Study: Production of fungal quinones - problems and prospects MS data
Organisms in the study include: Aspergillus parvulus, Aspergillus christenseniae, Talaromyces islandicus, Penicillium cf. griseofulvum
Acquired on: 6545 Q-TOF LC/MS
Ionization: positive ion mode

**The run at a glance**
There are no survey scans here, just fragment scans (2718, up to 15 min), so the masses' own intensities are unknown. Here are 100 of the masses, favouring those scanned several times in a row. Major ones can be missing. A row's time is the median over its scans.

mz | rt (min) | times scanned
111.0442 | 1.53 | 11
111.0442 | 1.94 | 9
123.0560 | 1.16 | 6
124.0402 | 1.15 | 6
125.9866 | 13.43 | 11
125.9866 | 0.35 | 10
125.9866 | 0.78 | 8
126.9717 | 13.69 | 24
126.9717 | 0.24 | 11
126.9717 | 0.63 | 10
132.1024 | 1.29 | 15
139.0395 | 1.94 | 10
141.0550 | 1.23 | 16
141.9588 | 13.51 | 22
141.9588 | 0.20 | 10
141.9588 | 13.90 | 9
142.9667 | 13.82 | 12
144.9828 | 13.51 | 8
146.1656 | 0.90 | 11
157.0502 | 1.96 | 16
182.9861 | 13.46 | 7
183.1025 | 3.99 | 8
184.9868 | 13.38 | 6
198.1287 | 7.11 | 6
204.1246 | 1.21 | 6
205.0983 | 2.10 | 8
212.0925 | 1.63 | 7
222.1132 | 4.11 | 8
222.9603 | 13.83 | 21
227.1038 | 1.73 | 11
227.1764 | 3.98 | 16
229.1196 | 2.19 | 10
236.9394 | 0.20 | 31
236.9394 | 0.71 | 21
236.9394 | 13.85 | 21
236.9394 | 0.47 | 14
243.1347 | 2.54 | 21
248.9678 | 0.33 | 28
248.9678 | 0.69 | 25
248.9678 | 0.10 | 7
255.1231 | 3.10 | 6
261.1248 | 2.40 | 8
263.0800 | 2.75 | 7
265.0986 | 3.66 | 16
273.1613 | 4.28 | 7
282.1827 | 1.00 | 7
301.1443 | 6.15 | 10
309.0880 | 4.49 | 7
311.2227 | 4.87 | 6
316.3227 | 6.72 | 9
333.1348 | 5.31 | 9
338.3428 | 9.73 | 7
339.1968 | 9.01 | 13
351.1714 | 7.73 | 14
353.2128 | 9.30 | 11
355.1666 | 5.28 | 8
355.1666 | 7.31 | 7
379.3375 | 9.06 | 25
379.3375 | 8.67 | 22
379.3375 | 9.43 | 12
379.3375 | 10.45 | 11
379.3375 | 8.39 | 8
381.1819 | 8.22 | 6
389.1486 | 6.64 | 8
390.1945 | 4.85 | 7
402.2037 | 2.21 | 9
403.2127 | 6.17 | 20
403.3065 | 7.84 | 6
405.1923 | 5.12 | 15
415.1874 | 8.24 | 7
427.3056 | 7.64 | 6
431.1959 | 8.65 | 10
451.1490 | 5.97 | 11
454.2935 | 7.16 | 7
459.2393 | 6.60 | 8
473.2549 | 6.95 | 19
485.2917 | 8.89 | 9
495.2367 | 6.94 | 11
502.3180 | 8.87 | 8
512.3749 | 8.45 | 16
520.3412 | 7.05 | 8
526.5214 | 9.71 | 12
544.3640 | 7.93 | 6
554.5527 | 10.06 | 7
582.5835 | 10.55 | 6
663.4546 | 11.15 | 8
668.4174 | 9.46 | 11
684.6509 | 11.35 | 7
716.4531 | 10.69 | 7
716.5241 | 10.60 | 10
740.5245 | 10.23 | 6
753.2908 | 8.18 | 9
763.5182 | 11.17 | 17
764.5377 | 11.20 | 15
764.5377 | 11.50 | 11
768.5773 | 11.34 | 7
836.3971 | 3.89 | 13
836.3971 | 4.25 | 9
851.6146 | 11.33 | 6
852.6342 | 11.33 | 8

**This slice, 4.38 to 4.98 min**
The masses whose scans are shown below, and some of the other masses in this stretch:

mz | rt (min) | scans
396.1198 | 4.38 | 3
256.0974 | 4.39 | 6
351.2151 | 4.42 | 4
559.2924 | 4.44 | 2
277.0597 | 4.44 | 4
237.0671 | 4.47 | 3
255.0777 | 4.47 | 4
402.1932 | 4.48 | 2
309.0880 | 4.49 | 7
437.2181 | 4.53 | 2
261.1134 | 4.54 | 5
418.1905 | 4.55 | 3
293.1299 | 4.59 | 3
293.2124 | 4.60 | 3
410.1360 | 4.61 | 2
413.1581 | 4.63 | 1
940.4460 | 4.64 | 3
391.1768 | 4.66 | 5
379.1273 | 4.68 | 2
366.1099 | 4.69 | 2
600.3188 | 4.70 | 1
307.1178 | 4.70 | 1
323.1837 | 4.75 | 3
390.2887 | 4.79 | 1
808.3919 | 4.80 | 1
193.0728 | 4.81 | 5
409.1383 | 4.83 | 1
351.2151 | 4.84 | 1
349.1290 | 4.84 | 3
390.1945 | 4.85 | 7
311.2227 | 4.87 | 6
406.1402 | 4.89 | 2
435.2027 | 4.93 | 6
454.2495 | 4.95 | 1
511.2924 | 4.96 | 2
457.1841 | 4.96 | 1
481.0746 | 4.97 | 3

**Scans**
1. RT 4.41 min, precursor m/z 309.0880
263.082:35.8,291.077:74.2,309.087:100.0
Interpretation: Ion C17H13N2O4+, likely [M+H]+ of C17H12N2O4; structure open.
Chance of each structure for C17H12N2O4 [M+H]+:
43% Flazin, O=C(O)c1cc2c([nH]c3ccccc32)c(-c2ccc(CO)o2)n1
8% Chaetominedione, O=c1[nH]c(=O)c(-c2ccc(CO)o2)c2[nH]c3ccccc3cc1-2
4% O=C(O)CN1C(=O)c2ccccc2N2C(=O)c3ccccc3C12
45% other
Peaks:
291.077 C17H11N2O3+
309.087 C17H13N2O4+ precursor

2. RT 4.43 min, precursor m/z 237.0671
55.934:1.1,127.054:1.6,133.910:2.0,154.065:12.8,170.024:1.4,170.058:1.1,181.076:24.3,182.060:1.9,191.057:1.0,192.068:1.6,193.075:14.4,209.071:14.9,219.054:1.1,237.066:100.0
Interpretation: Composition C14H9N2O2+; not identified further.
Peaks:
127.054 C10H7+
154.065 C11H8N+
181.076 C12H9N2+
182.060 C12H8NO+
193.075 C13H9N2+
209.071 C13H9N2O+
237.066 C14H9N2O2+ precursor

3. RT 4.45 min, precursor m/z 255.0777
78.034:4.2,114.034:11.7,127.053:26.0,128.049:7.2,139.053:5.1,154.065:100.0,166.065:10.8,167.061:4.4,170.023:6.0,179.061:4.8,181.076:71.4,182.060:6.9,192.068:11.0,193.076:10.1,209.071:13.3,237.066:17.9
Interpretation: Ion C14H11N2O3+, likely [M+H]+ of C14H10N2O3; structure open.
Chance of each structure for C14H10N2O3 [M+H]+:
16% 4-oxo-7-pyrrol-1-yl-1H-quinoline-3-carboxylic acid, O=C(O)c1c[nH]c2cc(-n3cccc3)ccc2c1=O
13% 4-oxo-2-(1H-pyrrol-2-yl)-3H-quinoline-3-carboxylic acid, O=C(O)C1C(=O)c2ccccc2N=C1c1ccc[nH]1
5% 1-oxo-4-(1H-pyrrol-2-yl)-2H-isoquinoline-3-carboxylic acid, O=C(O)c1[nH]c(=O)c2ccccc2c1-c1ccc[nH]1
4% 2-oxo-7-pyrrol-1-yl-1H-quinoline-3-carboxylic acid, O=C(O)c1cc2ccc(-n3cccc3)cc2[nH]c1=O
3% O=C1Nc2ccccc2C1=Cc1cc(C(=O)O)c[nH]1
59% other
Peaks:
78.034 C5H4N+
127.053 C10H7+
128.049 C9H6N+
139.053 C11H7+
154.065 C11H8N+
166.065 C12H8N+
167.061 C11H7N2+
179.061 C12H7N2+
181.076 C12H9N2+
182.060 C12H8NO+
192.068 C13H8N2+•
193.076 C13H9N2+
209.071 C13H9N2O+
237.066 C14H9N2O2+

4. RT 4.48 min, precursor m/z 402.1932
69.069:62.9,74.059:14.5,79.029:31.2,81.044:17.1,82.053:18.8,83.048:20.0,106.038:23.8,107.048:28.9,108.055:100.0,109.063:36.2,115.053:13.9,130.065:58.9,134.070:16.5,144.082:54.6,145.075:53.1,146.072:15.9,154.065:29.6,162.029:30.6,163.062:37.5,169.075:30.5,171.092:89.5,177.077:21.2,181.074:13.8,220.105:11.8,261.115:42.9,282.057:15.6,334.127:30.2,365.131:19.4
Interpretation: Best ion formula, uncertain: C23H24N5O2+.
Peaks:
69.069 C5H9+
79.029 C4H3N2+
81.044 C4H5N2+
83.048 C5H7O+
108.055 C5H6N3+
109.063 C5H7N3+•
115.053 C9H7+
130.065 C9H8N+
134.070 C7H8N3+
145.075 C9H9N2+
146.072 C8H8N3+
154.065 C11H8N+
162.029 C7H4N3O2+
169.075 C11H9N2+
171.092 C11H11N2+
261.115 C18H15NO+•
334.127 C18H16N5O2+

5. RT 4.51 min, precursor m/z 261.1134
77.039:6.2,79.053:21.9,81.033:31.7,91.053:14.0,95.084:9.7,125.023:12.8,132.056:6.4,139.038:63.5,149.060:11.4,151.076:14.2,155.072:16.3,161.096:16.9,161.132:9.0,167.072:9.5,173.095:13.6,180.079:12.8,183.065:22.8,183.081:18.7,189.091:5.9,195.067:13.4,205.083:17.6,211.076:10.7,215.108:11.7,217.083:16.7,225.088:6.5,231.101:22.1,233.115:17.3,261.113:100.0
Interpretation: Composition C15H17O4+; not identified further.
Peaks:
77.039 C6H5+
79.053 C6H7+
81.033 C5H5O+
91.053 C7H7+
125.023 C6H5O3+
132.056 C9H8O+•
139.038 C7H7O3+
149.060 C9H9O2+
161.096 C11H13O+
161.132 C12H17+
173.095 C12H13O+
180.079 C10H12O3+•
183.065 C9H11O4+
183.081 C13H11O+
189.091 C12H13O2+
231.101 C14H15O3+
233.115 C14H17O3+
261.113 C15H17O4+ precursor

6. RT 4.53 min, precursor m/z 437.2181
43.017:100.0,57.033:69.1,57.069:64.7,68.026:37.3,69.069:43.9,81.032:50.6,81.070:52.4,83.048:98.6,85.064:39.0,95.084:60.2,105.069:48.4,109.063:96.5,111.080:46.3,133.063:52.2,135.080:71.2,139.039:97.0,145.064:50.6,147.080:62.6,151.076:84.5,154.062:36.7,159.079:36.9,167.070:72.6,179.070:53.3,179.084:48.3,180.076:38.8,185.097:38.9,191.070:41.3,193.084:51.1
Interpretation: Best ion formula, uncertain: C23H33O8+.
Peaks:
43.017 C2H3O+
57.033 C3H5O+
57.069 C4H9+
69.069 C5H9+
81.032 C5H5O+
81.070 C6H9+
83.048 C5H7O+
85.064 C5H9O+
105.069 C8H9+
109.063 C7H9O+
111.080 C7H11O+
135.080 C9H11O+
139.039 C7H7O3+
145.064 C10H9O+
147.080 C10H11O+
151.076 C9H11O2+
154.062 C8H10O3+•
159.079 C11H11O+
167.070 C9H11O3+
179.070 C10H11O3+
179.084 C14H11+
191.070 C11H11O3+
193.084 C11H13O3+

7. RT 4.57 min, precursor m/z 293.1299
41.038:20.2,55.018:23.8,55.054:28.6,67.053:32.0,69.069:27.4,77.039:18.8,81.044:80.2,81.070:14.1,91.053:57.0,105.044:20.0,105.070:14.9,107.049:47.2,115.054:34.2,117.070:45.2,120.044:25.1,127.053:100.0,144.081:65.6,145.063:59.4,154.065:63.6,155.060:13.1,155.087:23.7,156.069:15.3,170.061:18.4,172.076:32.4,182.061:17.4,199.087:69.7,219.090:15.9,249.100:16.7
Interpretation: Ion C18H17N2O2+, likely [M+H]+ of C18H16N2O2; structure open.
Chance of each structure for C18H16N2O2 [M+H]+:
44% 4-({5-[(4-hydroxyphenyl)methyl]pyrazin-2-yl}methyl)phenol, Oc1ccc(Cc2cnc(Cc3ccc(O)cc3)cn2)cc1
56% other
Peaks:
41.038 C3H5+
55.018 C3H3O+
55.054 C4H7+
67.053 C5H7+
69.069 C5H9+
77.039 C6H5+
81.044 C4H5N2+
81.070 C6H9+
91.053 C7H7+
105.044 C6H5N2+
105.070 C8H9+
107.049 C7H7O+
115.054 C9H7+
117.070 C9H9+
120.044 C7H6NO+
127.053 C10H7+
144.081 C10H10N+
154.065 C11H8N+
155.060 C10H7N2+
172.076 C11H10NO+
199.087 C12H11N2O+
219.090 C15H11N2+
249.100 C16H13N2O+

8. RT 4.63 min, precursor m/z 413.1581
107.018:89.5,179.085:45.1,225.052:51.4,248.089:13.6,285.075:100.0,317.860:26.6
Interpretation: Best ion formula, uncertain: C21H26NaO7+.
Peaks:
179.085 C14H11+
225.052 C12H10NaO3+
285.075 C16H13O5+

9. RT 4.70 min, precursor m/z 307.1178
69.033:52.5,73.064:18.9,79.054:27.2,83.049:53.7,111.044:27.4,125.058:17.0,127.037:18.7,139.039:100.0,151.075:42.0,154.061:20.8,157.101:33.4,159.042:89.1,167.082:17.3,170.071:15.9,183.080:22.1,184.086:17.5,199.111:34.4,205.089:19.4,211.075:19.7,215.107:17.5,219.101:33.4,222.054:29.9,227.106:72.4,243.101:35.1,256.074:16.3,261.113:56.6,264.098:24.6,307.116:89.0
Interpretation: Best ion formula, uncertain: C16H19O6+.
Peaks:
69.033 C4H5O+
73.064 C4H9O+
79.054 C6H7+
83.049 C5H7O+
111.044 C6H7O2+
139.039 C7H7O3+
151.075 C9H11O2+
154.061 C8H10O3+•
157.101 C12H13+
159.042 C10H7O2+
170.071 C12H10O+•
183.080 C13H11O+
199.111 C14H15O+
211.075 C14H11O2+
215.107 C14H15O2+
219.101 C13H15O3+
227.106 C15H15O2+
243.101 C15H15O3+
264.098 C14H16O5+•
307.116 C16H19O6+ precursor

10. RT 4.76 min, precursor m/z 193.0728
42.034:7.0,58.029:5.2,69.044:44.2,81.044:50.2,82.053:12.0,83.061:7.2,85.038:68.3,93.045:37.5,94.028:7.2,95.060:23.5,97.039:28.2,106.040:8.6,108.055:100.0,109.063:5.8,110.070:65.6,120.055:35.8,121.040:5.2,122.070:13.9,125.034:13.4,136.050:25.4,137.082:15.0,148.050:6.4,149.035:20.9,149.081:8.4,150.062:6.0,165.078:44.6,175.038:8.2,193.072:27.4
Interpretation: Composition C8H9N4O2+; not identified further. Possibly formed in the source.
Peaks:
42.034 C2H4N+
58.029 C2H4NO+
69.044 C3H5N2+
81.044 C4H5N2+
83.061 C4H7N2+
85.038 C3H5N2O+
93.045 C5H5N2+
94.028 C5H4NO+
95.060 C5H7N2+
97.039 C4H5N2O+
106.040 C5H4N3+
108.055 C5H6N3+
110.070 C5H8N3+
120.055 C6H6N3+
121.040 C6H5N2O+
122.070 C6H8N3+
125.034 C5H5N2O2+
136.050 C6H6N3O+
137.082 C6H9N4+
148.050 C7H6N3O+
149.035 C7H5N2O2+
149.081 C7H9N4+
165.078 C7H9N4O+
193.072 C8H9N4O2+ precursor

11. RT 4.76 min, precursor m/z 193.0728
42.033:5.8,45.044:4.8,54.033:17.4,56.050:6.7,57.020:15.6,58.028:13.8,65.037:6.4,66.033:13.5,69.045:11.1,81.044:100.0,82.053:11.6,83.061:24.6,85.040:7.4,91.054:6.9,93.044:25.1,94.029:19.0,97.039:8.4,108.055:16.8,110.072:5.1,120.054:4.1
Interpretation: Composition C8H9N4O2+; not identified further. Possibly formed in the source.
Peaks:
42.033 C2H4N+
54.033 C3H4N+
56.050 C3H6N+
58.028 C2H4NO+
66.033 C4H4N+
69.045 C3H5N2+
81.044 C4H5N2+
83.061 C4H7N2+
85.040 C3H5N2O+
93.044 C5H5N2+
94.029 C5H4NO+
97.039 C4H5N2O+
108.055 C5H6N3+
110.072 C5H8N3+

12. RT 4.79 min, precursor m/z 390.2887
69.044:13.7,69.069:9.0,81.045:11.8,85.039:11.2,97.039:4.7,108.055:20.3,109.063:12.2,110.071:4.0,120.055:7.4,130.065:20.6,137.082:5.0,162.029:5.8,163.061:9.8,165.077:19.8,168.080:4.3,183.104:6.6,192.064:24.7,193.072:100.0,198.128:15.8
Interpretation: Small ions: 130.065 C9H8N+, 120.055 C6H6N3+, 85.039 C3H5N2O+, 81.045 C4H5N2+, 69.069 C5H9+, 69.044 C3H5N2+. Possible markers: 130.065 (indole methylene).

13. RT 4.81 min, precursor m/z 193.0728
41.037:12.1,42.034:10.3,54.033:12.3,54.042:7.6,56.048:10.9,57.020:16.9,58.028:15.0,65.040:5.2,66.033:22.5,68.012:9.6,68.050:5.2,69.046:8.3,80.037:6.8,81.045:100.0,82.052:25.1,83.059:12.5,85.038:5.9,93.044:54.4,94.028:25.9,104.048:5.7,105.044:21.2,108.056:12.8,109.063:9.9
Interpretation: Composition C8H9N4O2+; not identified further. Possibly formed in the source.
Peaks:
41.037 C3H5+
42.034 C2H4N+
54.033 C3H4N+
58.028 C2H4NO+
66.033 C4H4N+
68.050 C4H6N+
81.045 C4H5N2+
83.059 C4H7N2+
85.038 C3H5N2O+
93.044 C5H5N2+
94.028 C5H4NO+
104.048 C7H6N+
105.044 C6H5N2+
108.056 C5H6N3+

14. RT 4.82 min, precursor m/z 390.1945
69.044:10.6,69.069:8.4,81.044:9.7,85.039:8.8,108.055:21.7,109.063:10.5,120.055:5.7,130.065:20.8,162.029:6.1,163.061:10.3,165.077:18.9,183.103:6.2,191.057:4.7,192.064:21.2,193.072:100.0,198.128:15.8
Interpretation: Neutral formula C22H23N5O2 ([M+H]+); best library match Roquefortine C, SMILES c1(C=C2NC(=O)C3CC4(C(C)(C)C=C)c5ccccc5NC4N3C2=O)cnc[nH]1. Could also be C=CC(C)(C)C12Cc3c(O)nc(Cc4c[nH]cn4)c(=O)n3C1Nc1ccccc12.
Peaks:
69.044 C3H5N2+
69.069 C5H9+
81.044 C4H5N2+
85.039 C3H5N2O+
108.055 C5H6N3+
120.055 C6H6N3+
130.065 C9H8N+
162.029 C7H4N3O2+
163.061 C7H7N4O+
165.077 C7H9N4O+
191.057 C8H7N4O2+
192.064 C8H8N4O2+•
193.072 C8H9N4O2+
198.128 C14H16N+

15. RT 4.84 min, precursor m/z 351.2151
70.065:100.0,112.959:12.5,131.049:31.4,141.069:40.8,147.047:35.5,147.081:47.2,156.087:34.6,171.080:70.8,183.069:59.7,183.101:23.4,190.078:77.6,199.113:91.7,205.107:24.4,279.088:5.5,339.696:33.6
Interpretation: Small ions: 141.069 C11H9+, 70.065 C4H8N+. Possible markers: 70.065 (proline immonium).

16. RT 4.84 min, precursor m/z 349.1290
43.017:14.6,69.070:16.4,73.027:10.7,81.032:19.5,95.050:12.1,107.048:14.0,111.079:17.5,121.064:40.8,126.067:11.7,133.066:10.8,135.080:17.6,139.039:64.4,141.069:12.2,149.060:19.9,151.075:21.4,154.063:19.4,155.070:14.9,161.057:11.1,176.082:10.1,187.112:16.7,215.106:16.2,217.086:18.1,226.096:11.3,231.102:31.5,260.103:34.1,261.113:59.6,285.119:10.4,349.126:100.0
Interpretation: Best ion formula, uncertain: C18H21O7+.
Chance of each structure for C18H20O7 [M+H]+:
6% COC(=O)c1ccoc1COC(=O)CCc1ccc(OC)c(OC)c1
4% COC(=O)c1occc1COC(=O)CCc1cccc(OC)c1OC
90% other
Peaks:
43.017 C2H3O+
69.070 C5H9+
81.032 C5H5O+
95.050 C6H7O+
107.048 C7H7O+
111.079 C7H11O+
121.064 C8H9O+
135.080 C9H11O+
139.039 C7H7O3+
141.069 C11H9+
149.060 C9H9O2+
151.075 C9H11O2+
154.063 C8H10O3+•
155.070 C8H11O3+
176.082 C11H12O2+•
215.106 C14H15O2+
217.086 C13H13O3+
231.102 C14H15O3+
260.103 C15H16O4+•
261.113 C15H17O4+
349.126 C18H21O7+ precursor

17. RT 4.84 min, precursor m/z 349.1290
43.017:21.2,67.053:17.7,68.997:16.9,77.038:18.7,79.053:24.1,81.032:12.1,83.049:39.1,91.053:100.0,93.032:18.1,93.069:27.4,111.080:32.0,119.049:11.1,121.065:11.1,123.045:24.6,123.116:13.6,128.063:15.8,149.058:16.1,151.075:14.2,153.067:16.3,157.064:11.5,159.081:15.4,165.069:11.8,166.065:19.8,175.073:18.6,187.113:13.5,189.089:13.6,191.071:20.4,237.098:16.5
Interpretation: Best ion formula, uncertain: C18H21O7+.
Peaks:
43.017 C2H3O+
67.053 C5H7+
68.997 C3HO2+
77.038 C6H5+
79.053 C6H7+
81.032 C5H5O+
83.049 C5H7O+
91.053 C7H7+
93.032 C6H5O+
93.069 C7H9+
111.080 C7H11O+
119.049 C8H7O+
121.065 C8H9O+
123.045 C7H7O2+
123.116 C9H15+
151.075 C9H11O2+
157.064 C11H9O+
159.081 C11H11O+
165.069 C13H9+
189.089 C12H13O2+
191.071 C11H11O3+

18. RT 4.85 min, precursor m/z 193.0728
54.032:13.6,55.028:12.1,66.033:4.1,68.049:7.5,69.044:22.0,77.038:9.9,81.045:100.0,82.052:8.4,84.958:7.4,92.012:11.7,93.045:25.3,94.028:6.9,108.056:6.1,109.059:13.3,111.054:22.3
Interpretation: Composition C8H9N4O2+; not identified further. Possibly formed in the source.
Peaks:
66.033 C4H4N+
68.049 C4H6N+
69.044 C3H5N2+
77.038 C6H5+
81.045 C4H5N2+
93.045 C5H5N2+
94.028 C5H4NO+
108.056 C5H6N3+
111.054 C5H7N2O+

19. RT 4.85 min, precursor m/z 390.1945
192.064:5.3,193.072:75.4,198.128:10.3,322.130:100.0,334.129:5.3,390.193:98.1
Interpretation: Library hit: Roquefortine C; C22H23N5O2; [M+H]+; C=CC(C)(C)C12CC3C(=O)NC(=Cc4cnc[nH]4)C(=O)N3C1Nc1ccccc12.
Peaks:
193.072 C8H9N4O2+
198.128 C14H16N+
322.130 C17H16N5O2+ from *C12CC3C(=O)NC(=Cc4cnc[nH]4)C(=O)N3C1Nc1ccccc12
334.129 C18H16N5O2+
390.193 C22H24N5O2+ precursor

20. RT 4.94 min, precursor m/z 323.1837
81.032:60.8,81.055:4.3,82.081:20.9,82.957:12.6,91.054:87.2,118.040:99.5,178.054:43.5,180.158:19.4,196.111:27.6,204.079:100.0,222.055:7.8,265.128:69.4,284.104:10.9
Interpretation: Composition C16H28NaO5+; not identified further. Another ion of the same compound would help confirm this. Some main peaks are unassigned, so the spectrum may be mixed.

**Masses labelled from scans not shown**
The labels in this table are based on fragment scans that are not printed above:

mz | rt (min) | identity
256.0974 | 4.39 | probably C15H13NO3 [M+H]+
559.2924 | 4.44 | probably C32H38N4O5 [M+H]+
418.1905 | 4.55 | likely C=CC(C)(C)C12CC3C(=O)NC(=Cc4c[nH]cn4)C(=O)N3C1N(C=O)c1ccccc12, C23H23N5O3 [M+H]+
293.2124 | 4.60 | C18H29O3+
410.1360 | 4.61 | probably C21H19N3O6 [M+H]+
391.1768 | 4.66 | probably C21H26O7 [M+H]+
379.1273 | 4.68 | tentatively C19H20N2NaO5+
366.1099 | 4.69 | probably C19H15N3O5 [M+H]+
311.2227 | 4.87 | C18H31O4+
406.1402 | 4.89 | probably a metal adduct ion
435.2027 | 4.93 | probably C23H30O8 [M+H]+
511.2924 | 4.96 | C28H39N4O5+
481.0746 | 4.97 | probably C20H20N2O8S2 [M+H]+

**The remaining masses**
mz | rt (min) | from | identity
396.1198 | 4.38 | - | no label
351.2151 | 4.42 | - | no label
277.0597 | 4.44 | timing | probably [M+Na]+ of the molecule that gives 255.0777 (C14H10N2O3)
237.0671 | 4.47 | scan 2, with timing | probably [M+H-H2O]+ of the molecule that gives 255.0777 (C14H10N2O3)
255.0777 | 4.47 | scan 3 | probably C14H10N2O3 [M+H]+
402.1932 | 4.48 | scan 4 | tentatively C23H24N5O2+
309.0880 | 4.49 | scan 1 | probably C17H12N2O4 [M+H]+
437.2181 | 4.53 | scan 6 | tentatively C23H33O8+
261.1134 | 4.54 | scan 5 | C15H17O4+
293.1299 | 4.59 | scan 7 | probably C18H16N2O2 [M+H]+
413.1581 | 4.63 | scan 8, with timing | probably [M+Na]+ of the molecule that gives 391.1768 (C21H26O7)
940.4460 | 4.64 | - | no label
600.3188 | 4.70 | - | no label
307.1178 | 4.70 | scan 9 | tentatively C16H19O6+
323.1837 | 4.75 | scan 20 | probably C16H28NaO5+ (the spectrum may be mixed)
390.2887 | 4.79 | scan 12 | no label
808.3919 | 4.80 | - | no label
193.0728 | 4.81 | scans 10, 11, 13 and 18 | C8H9N4O2+
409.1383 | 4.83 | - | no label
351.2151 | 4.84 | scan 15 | no label
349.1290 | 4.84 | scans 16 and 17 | tentatively C18H21O7+
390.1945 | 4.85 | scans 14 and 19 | putatively Roquefortine C or an isomer, C22H23N5O2 [M+H]+
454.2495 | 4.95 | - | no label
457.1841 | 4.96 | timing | probably [M+Na]+ of the molecule that gives 435.2027 (C23H30O8)

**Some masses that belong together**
- At 4.47 min, 3 masses probably come from one molecule, C14H10N2O3: 255.0777 [M+H]+, 277.0597 [M+Na]+ and 237.0671 [M+H-H2O]+.
- At 4.66 min, 2 masses probably come from one molecule, C21H26O7: 391.1768 [M+H]+ and 413.1581 [M+Na]+.
- At 4.93 min, 2 masses probably come from one molecule, C23H30O8: 435.2027 [M+H]+ and 457.1841 [M+Na]+.